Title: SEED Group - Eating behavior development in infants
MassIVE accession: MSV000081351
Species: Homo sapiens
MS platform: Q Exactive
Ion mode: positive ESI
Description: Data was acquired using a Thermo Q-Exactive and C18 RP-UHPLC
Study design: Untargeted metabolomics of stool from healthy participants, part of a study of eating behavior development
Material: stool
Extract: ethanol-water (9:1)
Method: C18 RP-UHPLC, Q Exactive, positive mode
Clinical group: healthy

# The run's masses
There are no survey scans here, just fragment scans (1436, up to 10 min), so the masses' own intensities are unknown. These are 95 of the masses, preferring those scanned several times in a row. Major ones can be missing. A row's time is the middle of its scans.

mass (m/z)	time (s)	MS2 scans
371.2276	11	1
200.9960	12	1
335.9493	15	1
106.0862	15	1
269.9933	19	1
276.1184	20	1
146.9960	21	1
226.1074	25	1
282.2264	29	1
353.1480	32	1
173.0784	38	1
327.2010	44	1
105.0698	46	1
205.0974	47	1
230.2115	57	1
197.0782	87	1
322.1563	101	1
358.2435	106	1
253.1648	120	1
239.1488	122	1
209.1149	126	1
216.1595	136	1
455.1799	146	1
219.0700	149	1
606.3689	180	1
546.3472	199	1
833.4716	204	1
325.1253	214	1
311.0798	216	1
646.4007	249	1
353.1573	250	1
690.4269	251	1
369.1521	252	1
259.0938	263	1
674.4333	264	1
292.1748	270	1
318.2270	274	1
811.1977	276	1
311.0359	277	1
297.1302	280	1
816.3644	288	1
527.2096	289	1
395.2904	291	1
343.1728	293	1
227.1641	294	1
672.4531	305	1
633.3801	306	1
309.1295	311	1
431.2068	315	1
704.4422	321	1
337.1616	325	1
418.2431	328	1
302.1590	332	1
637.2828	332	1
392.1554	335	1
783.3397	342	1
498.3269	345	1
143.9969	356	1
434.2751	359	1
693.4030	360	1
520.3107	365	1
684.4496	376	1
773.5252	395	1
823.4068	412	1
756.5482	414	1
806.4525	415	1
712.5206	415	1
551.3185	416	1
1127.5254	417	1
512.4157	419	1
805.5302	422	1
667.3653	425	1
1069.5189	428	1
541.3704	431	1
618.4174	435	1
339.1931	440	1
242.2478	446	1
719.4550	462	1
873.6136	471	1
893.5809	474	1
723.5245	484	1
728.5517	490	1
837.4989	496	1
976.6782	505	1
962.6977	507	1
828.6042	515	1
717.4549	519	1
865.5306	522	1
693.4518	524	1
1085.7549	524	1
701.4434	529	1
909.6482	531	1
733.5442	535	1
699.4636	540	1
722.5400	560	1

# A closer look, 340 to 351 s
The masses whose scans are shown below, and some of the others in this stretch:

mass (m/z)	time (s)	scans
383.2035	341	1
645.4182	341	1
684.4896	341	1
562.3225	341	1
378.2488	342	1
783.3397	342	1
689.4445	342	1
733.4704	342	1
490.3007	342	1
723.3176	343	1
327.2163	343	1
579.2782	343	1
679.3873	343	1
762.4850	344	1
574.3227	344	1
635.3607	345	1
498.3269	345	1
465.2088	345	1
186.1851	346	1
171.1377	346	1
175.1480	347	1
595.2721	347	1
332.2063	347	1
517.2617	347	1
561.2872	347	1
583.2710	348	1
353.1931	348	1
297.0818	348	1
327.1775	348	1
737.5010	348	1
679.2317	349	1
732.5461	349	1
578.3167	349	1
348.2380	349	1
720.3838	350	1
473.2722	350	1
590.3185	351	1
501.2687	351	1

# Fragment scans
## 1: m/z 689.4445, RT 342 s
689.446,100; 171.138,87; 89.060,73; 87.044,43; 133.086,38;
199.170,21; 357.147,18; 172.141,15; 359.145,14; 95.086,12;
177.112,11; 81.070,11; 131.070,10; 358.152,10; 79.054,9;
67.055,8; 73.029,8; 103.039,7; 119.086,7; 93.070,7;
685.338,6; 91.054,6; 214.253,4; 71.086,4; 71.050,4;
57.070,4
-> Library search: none. Formula: undetermined. Low-mass fragments fit 171.138 C10H19O2+, 131.070 C6H11O3+, 119.086 C9H11+, 103.039 C4H7O3+, 95.086 C7H11+, 93.070 C7H9+, 91.054 C7H7+, 89.060 C4H9O2+, 87.044 C4H7O2+, 81.070 C6H9+, 79.054 C6H7+, 73.029 C3H5O2+, 67.055 C5H7+. Possible markers: 89.060 (polyethylene glycol unit).

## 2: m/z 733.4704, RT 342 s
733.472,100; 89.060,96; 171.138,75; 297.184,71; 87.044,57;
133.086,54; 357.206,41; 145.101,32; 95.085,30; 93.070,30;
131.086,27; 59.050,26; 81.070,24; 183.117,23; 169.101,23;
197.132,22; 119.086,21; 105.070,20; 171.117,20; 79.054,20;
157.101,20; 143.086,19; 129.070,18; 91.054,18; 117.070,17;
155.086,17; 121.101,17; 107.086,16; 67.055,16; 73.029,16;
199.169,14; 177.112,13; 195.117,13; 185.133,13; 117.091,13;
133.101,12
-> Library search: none. Candidate ion formulas, none certain: C38H69O13+, score 0.15. Low-mass fragments fit 171.138 C10H19O2+, 171.117 C13H15+, 169.101 C13H13+, 157.101 C12H13+, 155.086 C12H11+, 145.101 C11H13+, 143.086 C11H11+, 131.086 C10H11+, 129.070 C10H9+, 121.101 C9H13+, 119.086 C9H11+, 117.091 C6H13O2+, 117.070 C9H9+, 107.086 C8H11+, 105.070 C8H9+, 95.085 C7H11+, 93.070 C7H9+, 91.054 C7H7+, 89.060 C4H9O2+, 87.044 C4H7O2+, 81.070 C6H9+, 79.054 C6H7+, 73.029 C3H5O2+, 67.055 C5H7+, 59.050 C3H7O+. Possible markers: 91.054 (benzyl or tropylium), 89.060 (polyethylene glycol unit).

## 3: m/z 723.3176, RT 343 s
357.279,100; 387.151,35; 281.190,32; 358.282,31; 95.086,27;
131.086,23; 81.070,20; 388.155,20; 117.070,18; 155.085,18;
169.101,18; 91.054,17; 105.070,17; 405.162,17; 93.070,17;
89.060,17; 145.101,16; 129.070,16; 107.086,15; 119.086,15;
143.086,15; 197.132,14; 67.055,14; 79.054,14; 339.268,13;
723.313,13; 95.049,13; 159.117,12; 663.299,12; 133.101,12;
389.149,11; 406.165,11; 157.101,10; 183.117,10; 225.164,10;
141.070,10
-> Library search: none. Candidate ion formulas, none certain: C31H51N2O17+, score 0.39. Low-mass fragments fit 169.101 C13H13+, 159.117 C12H15+, 157.101 C12H13+, 155.085 C12H11+, 145.101 C11H13+, 143.086 C11H11+, 141.070 C11H9+, 131.086 C10H11+, 129.070 C10H9+, 119.086 C9H11+, 117.070 C9H9+, 107.086 C8H11+, 105.070 C8H9+, 95.086 C7H11+, 95.049 C6H7O+, 93.070 C7H9+, 91.054 C7H7+, 89.060 C4H9O2+, 81.070 C6H9+, 79.054 C6H7+, 67.055 C5H7+. Possible markers: 91.054 (benzyl or tropylium), 89.060 (polyethylene glycol unit).

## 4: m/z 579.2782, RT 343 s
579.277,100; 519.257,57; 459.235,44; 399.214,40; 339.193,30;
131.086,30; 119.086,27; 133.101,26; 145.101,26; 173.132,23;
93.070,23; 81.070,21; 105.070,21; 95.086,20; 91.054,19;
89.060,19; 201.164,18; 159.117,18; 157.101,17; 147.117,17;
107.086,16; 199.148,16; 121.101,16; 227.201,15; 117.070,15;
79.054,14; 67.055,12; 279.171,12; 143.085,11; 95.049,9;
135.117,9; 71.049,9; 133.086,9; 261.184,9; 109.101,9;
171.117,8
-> Ion formula probably C28H44NaO11+.
Fragment ions:
- 579.277 precursor
- 519.257 C26H40NaO9+
- 459.235 C24H36NaO7+
- 399.214 C22H32NaO5+
- 339.193 C20H28NaO3+
- 279.171 C18H24NaO+
- 261.184 C17H25O2+
- 227.201 C14H27O2+
- 201.164 C15H21+
- 199.148 C15H19+
- 173.132 C13H17+
- 171.117 C13H15+
- 159.117 C12H15+
- 157.101 C12H13+
- 147.117 C11H15+
- 145.101 C11H13+
- 143.085 C11H11+
- 135.117 C10H15+
- 131.086 C10H11+
- 121.101 C9H13+
- 119.086 C9H11+
- 117.070 C9H9+
- 109.101 C8H13+
- 107.086 C8H11+
- 105.070 C8H9+
- 95.086 C7H11+
- 95.049 C6H7O+
- 93.070 C7H9+
- 91.054 C7H7+
- 89.060 C4H9O2+
- 81.070 C6H9+
- 79.054 C6H7+
- 71.049 C4H7O+
- 67.055 C5H7+

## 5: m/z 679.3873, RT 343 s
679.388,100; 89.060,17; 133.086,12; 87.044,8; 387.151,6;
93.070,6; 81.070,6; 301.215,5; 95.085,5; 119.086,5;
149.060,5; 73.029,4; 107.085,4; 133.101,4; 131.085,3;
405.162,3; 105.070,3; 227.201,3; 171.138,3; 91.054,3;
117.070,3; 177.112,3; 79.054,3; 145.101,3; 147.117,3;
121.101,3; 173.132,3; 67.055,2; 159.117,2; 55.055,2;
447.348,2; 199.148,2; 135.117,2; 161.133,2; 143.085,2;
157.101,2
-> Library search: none. Formula: undetermined. Low-mass fragments fit 173.132 C13H17+, 171.138 C10H19O2+, 161.133 C12H17+, 159.117 C12H15+, 157.101 C12H13+, 147.117 C11H15+, 145.101 C11H13+, 143.085 C11H11+, 135.117 C10H15+, 131.085 C10H11+, 121.101 C9H13+, 119.086 C9H11+, 117.070 C9H9+, 107.085 C8H11+, 105.070 C8H9+, 95.085 C7H11+, 93.070 C7H9+, 91.054 C7H7+, 89.060 C4H9O2+, 87.044 C4H7O2+, 81.070 C6H9+, 79.054 C6H7+, 73.029 C3H5O2+, 67.055 C5H7+, 55.055 C4H7+. Possible markers: 91.054 (benzyl or tropylium), 89.060 (polyethylene glycol unit).

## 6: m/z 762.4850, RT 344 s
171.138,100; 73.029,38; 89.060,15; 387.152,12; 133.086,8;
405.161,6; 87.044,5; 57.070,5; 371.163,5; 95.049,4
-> Ion formula probably C35H72NO16+. Likely class: Carboxylic acids and derivatives.
Fragment ions:
- 405.161 C14H29O13+
- 387.152 C17H25NO9+•
- 371.163 C25H23O3+
- 171.138 C10H19O2+
- 95.049 C6H7O+
- 89.060 C4H9O2+
- 87.044 C4H7O2+
- 73.029 C3H5O2+
- 57.070 C4H9+

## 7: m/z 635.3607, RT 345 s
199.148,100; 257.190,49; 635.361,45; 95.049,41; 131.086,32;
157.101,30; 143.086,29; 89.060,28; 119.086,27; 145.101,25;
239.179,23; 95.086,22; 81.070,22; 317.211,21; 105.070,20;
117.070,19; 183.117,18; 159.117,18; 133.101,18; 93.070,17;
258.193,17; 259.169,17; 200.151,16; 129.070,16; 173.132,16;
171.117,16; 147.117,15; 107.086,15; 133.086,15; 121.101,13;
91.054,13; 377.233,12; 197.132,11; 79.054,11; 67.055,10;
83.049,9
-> Ion formula probably C29H56NaO13+. This ion alone may not settle the call.
Fragment ions:
- 635.361 precursor
- 317.211 C20H29O3+
- 259.169 C17H23O2+
- 257.190 C18H25O+
- 239.179 C18H23+
- 199.148 C15H19+
- 197.132 C15H17+
- 183.117 C14H15+
- 173.132 C13H17+
- 171.117 C13H15+
- 159.117 C12H15+
- 157.101 C12H13+
- 147.117 C11H15+
- 145.101 C11H13+
- 143.086 C11H11+
- 131.086 C10H11+
- 129.070 C10H9+
- 121.101 C9H13+
- 119.086 C9H11+
- 117.070 C9H9+
- 107.086 C8H11+
- 105.070 C8H9+
- 95.086 C7H11+
- 95.049 C6H7O+
- 93.070 C7H9+
- 91.054 C7H7+
- 89.060 C4H9O2+
- 83.049 C5H7O+
- 81.070 C6H9+
- 79.054 C6H7+
- 67.055 C5H7+

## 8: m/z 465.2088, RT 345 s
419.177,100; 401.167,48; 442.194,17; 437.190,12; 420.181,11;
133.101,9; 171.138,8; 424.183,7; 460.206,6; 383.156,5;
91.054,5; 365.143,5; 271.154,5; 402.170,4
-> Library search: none. Candidate ion formulas, none certain: C19H33N2O11+, score 0.11. Low-mass fragments fit 171.138 C10H19O2+, 91.054 C7H7+.

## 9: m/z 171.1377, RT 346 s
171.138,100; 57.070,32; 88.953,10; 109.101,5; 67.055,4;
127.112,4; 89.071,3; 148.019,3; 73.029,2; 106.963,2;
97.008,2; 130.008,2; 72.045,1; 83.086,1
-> Tentatively 2-hydroxyethyl octanoate, CCCCCCCC(=O)OCCO or a related isomer (C10H20O3, [M+H-H2O]+).
Candidates for C10H20O3 [M+H-H2O]+, with the chance of each:
- 2-hydroxyethyl octanoate, CCCCCCCC(=O)OCCO 0.28
- none of these 0.72
Fragment ions:
- 171.138 precursor
- 127.112 C8H15O+
- 109.101 C8H13+
- 83.086 C6H11+
- 73.029 C3H5O2+
- 67.055 C5H7+
- 57.070 C4H9+

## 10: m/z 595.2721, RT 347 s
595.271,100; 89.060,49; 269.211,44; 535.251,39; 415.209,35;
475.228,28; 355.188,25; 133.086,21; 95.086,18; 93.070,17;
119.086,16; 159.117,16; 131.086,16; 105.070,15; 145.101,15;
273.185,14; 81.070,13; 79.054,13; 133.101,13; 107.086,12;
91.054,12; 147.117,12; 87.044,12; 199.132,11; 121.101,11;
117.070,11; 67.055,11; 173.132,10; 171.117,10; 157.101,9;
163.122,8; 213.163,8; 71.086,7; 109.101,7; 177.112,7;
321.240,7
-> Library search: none. Candidate ion formulas, none certain: C25H43N2O14+, score 0.14. Precursor loses C2H4O2 to 535.251, C6H12O6 to 415.209. Low-mass fragments fit 173.132 C13H17+, 171.117 C13H15+, 159.117 C12H15+, 157.101 C12H13+, 147.117 C11H15+, 145.101 C11H13+, 131.086 C10H11+, 121.101 C9H13+, 119.086 C9H11+, 117.070 C9H9+, 109.101 C8H13+, 107.086 C8H11+, 105.070 C8H9+, 95.086 C7H11+, 93.070 C7H9+, 91.054 C7H7+, 89.060 C4H9O2+, 87.044 C4H7O2+, 81.070 C6H9+, 79.054 C6H7+, 71.086 C5H11+, 67.055 C5H7+. Possible markers: 91.054 (benzyl or tropylium), 89.060 (polyethylene glycol unit).

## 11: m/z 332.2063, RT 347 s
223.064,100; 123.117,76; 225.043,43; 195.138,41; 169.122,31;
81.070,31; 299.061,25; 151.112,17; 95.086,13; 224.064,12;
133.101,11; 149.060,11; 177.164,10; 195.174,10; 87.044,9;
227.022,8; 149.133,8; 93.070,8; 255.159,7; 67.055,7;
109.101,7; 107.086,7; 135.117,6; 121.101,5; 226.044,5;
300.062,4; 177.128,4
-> Ion C16H30NO6+, likely [M+NH4]+ of C16H26O6; structure open.
Fragment ions:
- 255.159 C14H23O4+
- 195.174 C13H23O+
- 195.138 C12H19O2+
- 177.164 C13H21+
- 177.128 C12H17O+
- 169.122 C10H17O2+
- 151.112 C10H15O+
- 149.133 C11H17+
- 149.060 C9H9O2+
- 135.117 C10H15+
- 123.117 C9H15+
- 121.101 C9H13+
- 109.101 C8H13+
- 107.086 C8H11+
- 95.086 C7H11+
- 93.070 C7H9+
- 87.044 C4H7O2+
- 81.070 C6H9+
- 67.055 C5H7+

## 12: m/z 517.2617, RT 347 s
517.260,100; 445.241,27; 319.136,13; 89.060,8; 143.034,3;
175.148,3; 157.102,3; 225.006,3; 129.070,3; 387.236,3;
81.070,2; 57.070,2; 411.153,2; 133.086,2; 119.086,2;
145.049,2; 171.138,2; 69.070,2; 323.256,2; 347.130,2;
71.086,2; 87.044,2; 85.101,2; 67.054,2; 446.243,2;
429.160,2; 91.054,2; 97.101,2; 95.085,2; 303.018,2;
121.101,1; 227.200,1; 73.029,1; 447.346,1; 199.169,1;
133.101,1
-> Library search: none. Formula: undetermined. Low-mass fragments fit 157.102 C12H13+, 143.034 C6H7O4+, 129.070 C10H9+, 121.101 C9H13+, 119.086 C9H11+, 97.101 C7H13+, 95.085 C7H11+, 91.054 C7H7+, 89.060 C4H9O2+, 87.044 C4H7O2+, 85.101 C6H13+, 81.070 C6H9+, 73.029 C3H5O2+, 71.086 C5H11+, 69.070 C5H9+, 67.054 C5H7+, 57.070 C4H9+. Possible markers: 89.060 (polyethylene glycol unit).

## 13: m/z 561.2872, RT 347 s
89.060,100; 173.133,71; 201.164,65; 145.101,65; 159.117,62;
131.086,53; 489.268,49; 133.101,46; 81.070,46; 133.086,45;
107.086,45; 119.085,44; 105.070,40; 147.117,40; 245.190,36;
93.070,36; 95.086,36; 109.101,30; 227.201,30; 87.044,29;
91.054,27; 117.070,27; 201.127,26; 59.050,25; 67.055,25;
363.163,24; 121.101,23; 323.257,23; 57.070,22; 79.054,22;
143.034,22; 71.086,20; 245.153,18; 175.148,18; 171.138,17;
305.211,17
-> Ion formula probably C25H46NaO12+. This ion alone may not settle the call.
Fragment ions:
- 363.163 C14H28NaO9+
- 323.257 C20H35O3+
- 305.211 C19H29O3+
- 245.190 C17H25O+
- 245.153 C16H21O2+
- 227.201 C14H27O2+
- 201.164 C15H21+
- 201.127 C14H17O+
- 175.148 C13H19+
- 173.133 C13H17+
- 171.138 C10H19O2+
- 159.117 C12H15+
- 147.117 C11H15+
- 145.101 C11H13+
- 143.034 C6H7O4+
- 131.086 C10H11+
- 121.101 C9H13+
- 119.085 C9H11+
- 117.070 C9H9+
- 109.101 C8H13+
- 107.086 C8H11+
- 105.070 C8H9+
- 95.086 C7H11+
- 93.070 C7H9+
- 91.054 C7H7+
- 89.060 C4H9O2+
- 87.044 C4H7O2+
- 81.070 C6H9+
- 79.054 C6H7+
- 71.086 C5H11+
- 67.055 C5H7+
- 59.050 C3H7O+
- 57.070 C4H9+

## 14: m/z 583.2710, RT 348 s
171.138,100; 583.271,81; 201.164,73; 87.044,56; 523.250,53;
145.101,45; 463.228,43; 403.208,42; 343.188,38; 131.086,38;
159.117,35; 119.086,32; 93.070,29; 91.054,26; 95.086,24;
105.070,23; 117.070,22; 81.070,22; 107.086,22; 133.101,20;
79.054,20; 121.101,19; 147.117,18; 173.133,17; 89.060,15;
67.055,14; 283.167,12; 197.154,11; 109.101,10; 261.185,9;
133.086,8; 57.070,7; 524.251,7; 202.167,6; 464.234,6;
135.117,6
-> Ion C27H44NaO12+, likely [M+Na]+ of C27H44O12; structure open. This ion alone may not settle the call.
Fragment ions:
- 583.271 precursor
- 523.250 C25H40NaO10+
- 403.208 C21H32NaO6+
- 343.188 C19H28NaO4+
- 283.167 C17H24NaO2+
- 261.185 C17H25O2+
- 201.164 C15H21+
- 197.154 C12H21O2+
- 173.133 C13H17+
- 171.138 C10H19O2+
- 159.117 C12H15+
- 147.117 C11H15+
- 145.101 C11H13+
- 135.117 C10H15+
- 131.086 C10H11+
- 121.101 C9H13+
- 119.086 C9H11+
- 117.070 C9H9+
- 109.101 C8H13+
- 107.086 C8H11+
- 105.070 C8H9+
- 95.086 C7H11+
- 93.070 C7H9+
- 91.054 C7H7+
- 89.060 C4H9O2+
- 87.044 C4H7O2+
- 81.070 C6H9+
- 79.054 C6H7+
- 67.055 C5H7+
- 57.070 C4H9+

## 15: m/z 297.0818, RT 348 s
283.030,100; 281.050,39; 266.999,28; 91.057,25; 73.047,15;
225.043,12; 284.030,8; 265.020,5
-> Reads as iron adduct ion (FeC10H25O4S+).

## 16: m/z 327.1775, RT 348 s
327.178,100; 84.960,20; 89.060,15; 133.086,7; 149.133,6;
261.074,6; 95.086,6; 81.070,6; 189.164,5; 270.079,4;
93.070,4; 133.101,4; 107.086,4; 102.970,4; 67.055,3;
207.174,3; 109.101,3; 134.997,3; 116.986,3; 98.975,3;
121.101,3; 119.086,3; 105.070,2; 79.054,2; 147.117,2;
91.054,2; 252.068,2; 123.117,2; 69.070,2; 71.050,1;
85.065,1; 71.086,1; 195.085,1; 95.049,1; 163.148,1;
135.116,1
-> Ion formula probably C15H28NaO6+. This ion alone may not settle the call.
Fragment ions:
- 327.178 precursor
- 207.174 C14H23O+
- 195.085 C7H15O6+
- 189.164 C14H21+
- 163.148 C12H19+
- 149.133 C11H17+
- 147.117 C11H15+
- 135.116 C10H15+
- 123.117 C9H15+
- 121.101 C9H13+
- 119.086 C9H11+
- 109.101 C8H13+
- 107.086 C8H11+
- 105.070 C8H9+
- 95.086 C7H11+
- 95.049 C6H7O+
- 93.070 C7H9+
- 91.054 C7H7+
- 89.060 C4H9O2+
- 85.065 C5H9O+
- 81.070 C6H9+
- 79.054 C6H7+
- 71.086 C5H11+
- 71.050 C4H7O+
- 69.070 C5H9+
- 67.055 C5H7+

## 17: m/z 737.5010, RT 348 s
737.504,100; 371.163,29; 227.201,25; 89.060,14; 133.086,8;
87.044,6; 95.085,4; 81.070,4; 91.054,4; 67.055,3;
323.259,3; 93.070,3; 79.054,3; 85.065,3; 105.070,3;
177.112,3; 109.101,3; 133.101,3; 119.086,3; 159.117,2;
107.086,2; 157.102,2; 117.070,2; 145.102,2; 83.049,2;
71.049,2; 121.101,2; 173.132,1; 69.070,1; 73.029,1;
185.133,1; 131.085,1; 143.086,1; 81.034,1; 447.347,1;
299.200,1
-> Ion formula probably C36H74NaO13+. This ion alone may not settle the call.
Fragment ions:
- 737.504 precursor
- 323.259 C20H35O3+
- 299.200 C20H27O2+
- 227.201 C14H27O2+
- 185.133 C14H17+
- 177.112 C8H17O4+
- 173.132 C13H17+
- 159.117 C12H15+
- 157.102 C12H13+
- 145.102 C11H13+
- 143.086 C11H11+
- 131.085 C10H11+
- 121.101 C9H13+
- 119.086 C9H11+
- 117.070 C9H9+
- 109.101 C8H13+
- 107.086 C8H11+
- 105.070 C8H9+
- 95.085 C7H11+
- 93.070 C7H9+
- 91.054 C7H7+
- 89.060 C4H9O2+
- 87.044 C4H7O2+
- 85.065 C5H9O+
- 83.049 C5H7O+
- 81.070 C6H9+
- 81.034 C5H5O+
- 79.054 C6H7+
- 73.029 C3H5O2+
- 71.049 C4H7O+
- 69.070 C5H9+
- 67.055 C5H7+

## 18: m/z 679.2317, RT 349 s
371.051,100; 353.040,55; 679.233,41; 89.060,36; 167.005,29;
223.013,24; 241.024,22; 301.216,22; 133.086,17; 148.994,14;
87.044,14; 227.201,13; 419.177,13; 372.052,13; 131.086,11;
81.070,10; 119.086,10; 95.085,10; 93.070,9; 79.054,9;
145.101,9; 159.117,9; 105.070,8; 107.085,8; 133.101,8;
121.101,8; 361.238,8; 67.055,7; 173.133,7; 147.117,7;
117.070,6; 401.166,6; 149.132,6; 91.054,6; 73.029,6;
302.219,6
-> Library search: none. Formula: undetermined. Low-mass fragments fit 173.133 C13H17+, 159.117 C12H15+, 149.132 C11H17+, 147.117 C11H15+, 145.101 C11H13+, 131.086 C10H11+, 121.101 C9H13+, 119.086 C9H11+, 117.070 C9H9+, 107.085 C8H11+, 105.070 C8H9+, 95.085 C7H11+, 93.070 C7H9+, 91.054 C7H7+, 89.060 C4H9O2+, 87.044 C4H7O2+, 81.070 C6H9+, 79.054 C6H7+, 73.029 C3H5O2+, 67.055 C5H7+. Possible markers: 89.060 (polyethylene glycol unit).

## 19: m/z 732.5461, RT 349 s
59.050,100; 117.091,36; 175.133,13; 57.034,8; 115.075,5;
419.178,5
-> PPG (12), CC(O)COC(C)COC(C)COC(C)COC(C)COC(C)COC(C)COC(C)COC(C)COC(C)COC(C)COC(C)CO; C36H74O13, [M+NH4]+. No standard was run. Likely class: Organooxygen compounds.
Candidates for C36H74O13 [M+NH4]+, with the chance of each:
- PPG (12), CC(O)COC(C)COC(C)COC(C)COC(C)COC(C)COC(C)COC(C)COC(C)COC(C)COC(C)COC(C)CO 0.95
- none of these 0.05
Fragment ions:
- 175.133 C9H19O3+
- 117.091 C6H13O2+
- 115.075 C6H11O2+
- 59.050 C3H7O+
- 57.034 C3H5O+

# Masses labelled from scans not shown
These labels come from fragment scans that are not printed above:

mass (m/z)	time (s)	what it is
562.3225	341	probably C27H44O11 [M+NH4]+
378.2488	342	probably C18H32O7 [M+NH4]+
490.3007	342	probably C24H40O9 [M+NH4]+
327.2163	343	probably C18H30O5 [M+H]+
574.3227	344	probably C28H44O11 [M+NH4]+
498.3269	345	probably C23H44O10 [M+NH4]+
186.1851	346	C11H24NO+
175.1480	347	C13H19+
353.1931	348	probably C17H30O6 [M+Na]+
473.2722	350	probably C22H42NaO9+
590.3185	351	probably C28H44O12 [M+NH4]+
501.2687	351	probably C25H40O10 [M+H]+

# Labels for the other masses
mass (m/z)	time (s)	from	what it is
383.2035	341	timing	probably [M+Na]+ of the molecule that gives 378.2488 (C18H32O7)
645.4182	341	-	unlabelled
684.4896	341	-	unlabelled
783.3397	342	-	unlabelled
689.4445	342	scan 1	unlabelled
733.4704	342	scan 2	unlabelled
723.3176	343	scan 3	unlabelled
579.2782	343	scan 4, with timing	probably [M+Na]+ of the molecule that gives 574.3227 (C28H44O11)
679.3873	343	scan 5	unlabelled
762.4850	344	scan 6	tentatively C35H72NO16+
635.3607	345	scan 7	tentatively C29H56NaO13+
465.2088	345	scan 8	unlabelled
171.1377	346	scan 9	tentatively 2-hydroxyethyl octanoate or an isomer, C10H20O3 [M+H-H2O]+
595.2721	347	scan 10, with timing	probably [M+Na]+ of the molecule that gives 590.3185 (C28H44O12)
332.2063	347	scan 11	probably C16H26O6 [M+NH4]+
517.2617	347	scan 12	unlabelled
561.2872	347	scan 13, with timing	tentatively C25H46NaO12+, though it may just be [M+H]+ of the molecule that gives 583.2710 (C27H44O12)
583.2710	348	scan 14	probably C27H44O12 [M+Na]+
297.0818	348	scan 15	probably an iron adduct ion
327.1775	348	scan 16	tentatively C15H28NaO6+
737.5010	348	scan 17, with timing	probably [M+Na]+ of the molecule that gives 732.5461 (PPG (12)), usually a lab contaminant
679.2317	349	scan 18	unlabelled
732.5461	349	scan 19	PPG (12), C36H74O13 [M+NH4]+, usually a lab contaminant
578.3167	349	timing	probably [M+NH4]+ of the molecule that gives 583.2710 (C27H44O12)
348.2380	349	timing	probably [M+NH4]+ of the molecule that gives 353.1931 (C17H30O6)
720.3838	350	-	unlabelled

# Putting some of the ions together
- At 342 s, 2 masses probably come from one molecule, C18H32O7: 378.2488 [M+NH4]+ and 383.2035 [M+Na]+.
- At 344 s, 2 masses probably come from one molecule, C28H44O11: 574.3227 [M+NH4]+ and 579.2782 [M+Na]+.
- At 348 s, 2 masses probably come from one molecule, C27H44O12: 583.2710 [M+Na]+ and 578.3167 [M+NH4]+.
- At 348 s, 2 masses probably come from one molecule, C17H30O6: 353.1931 [M+Na]+ and 348.2380 [M+NH4]+.
- At 349 s, 2 masses probably come from one molecule, PPG (12) (C36H74O13), usually a lab contaminant: 732.5461 [M+NH4]+ and 737.5010 [M+Na]+.
- At 351 s, 2 masses probably come from one molecule, C28H44O12: 590.3185 [M+NH4]+ and 595.2721 [M+Na]+.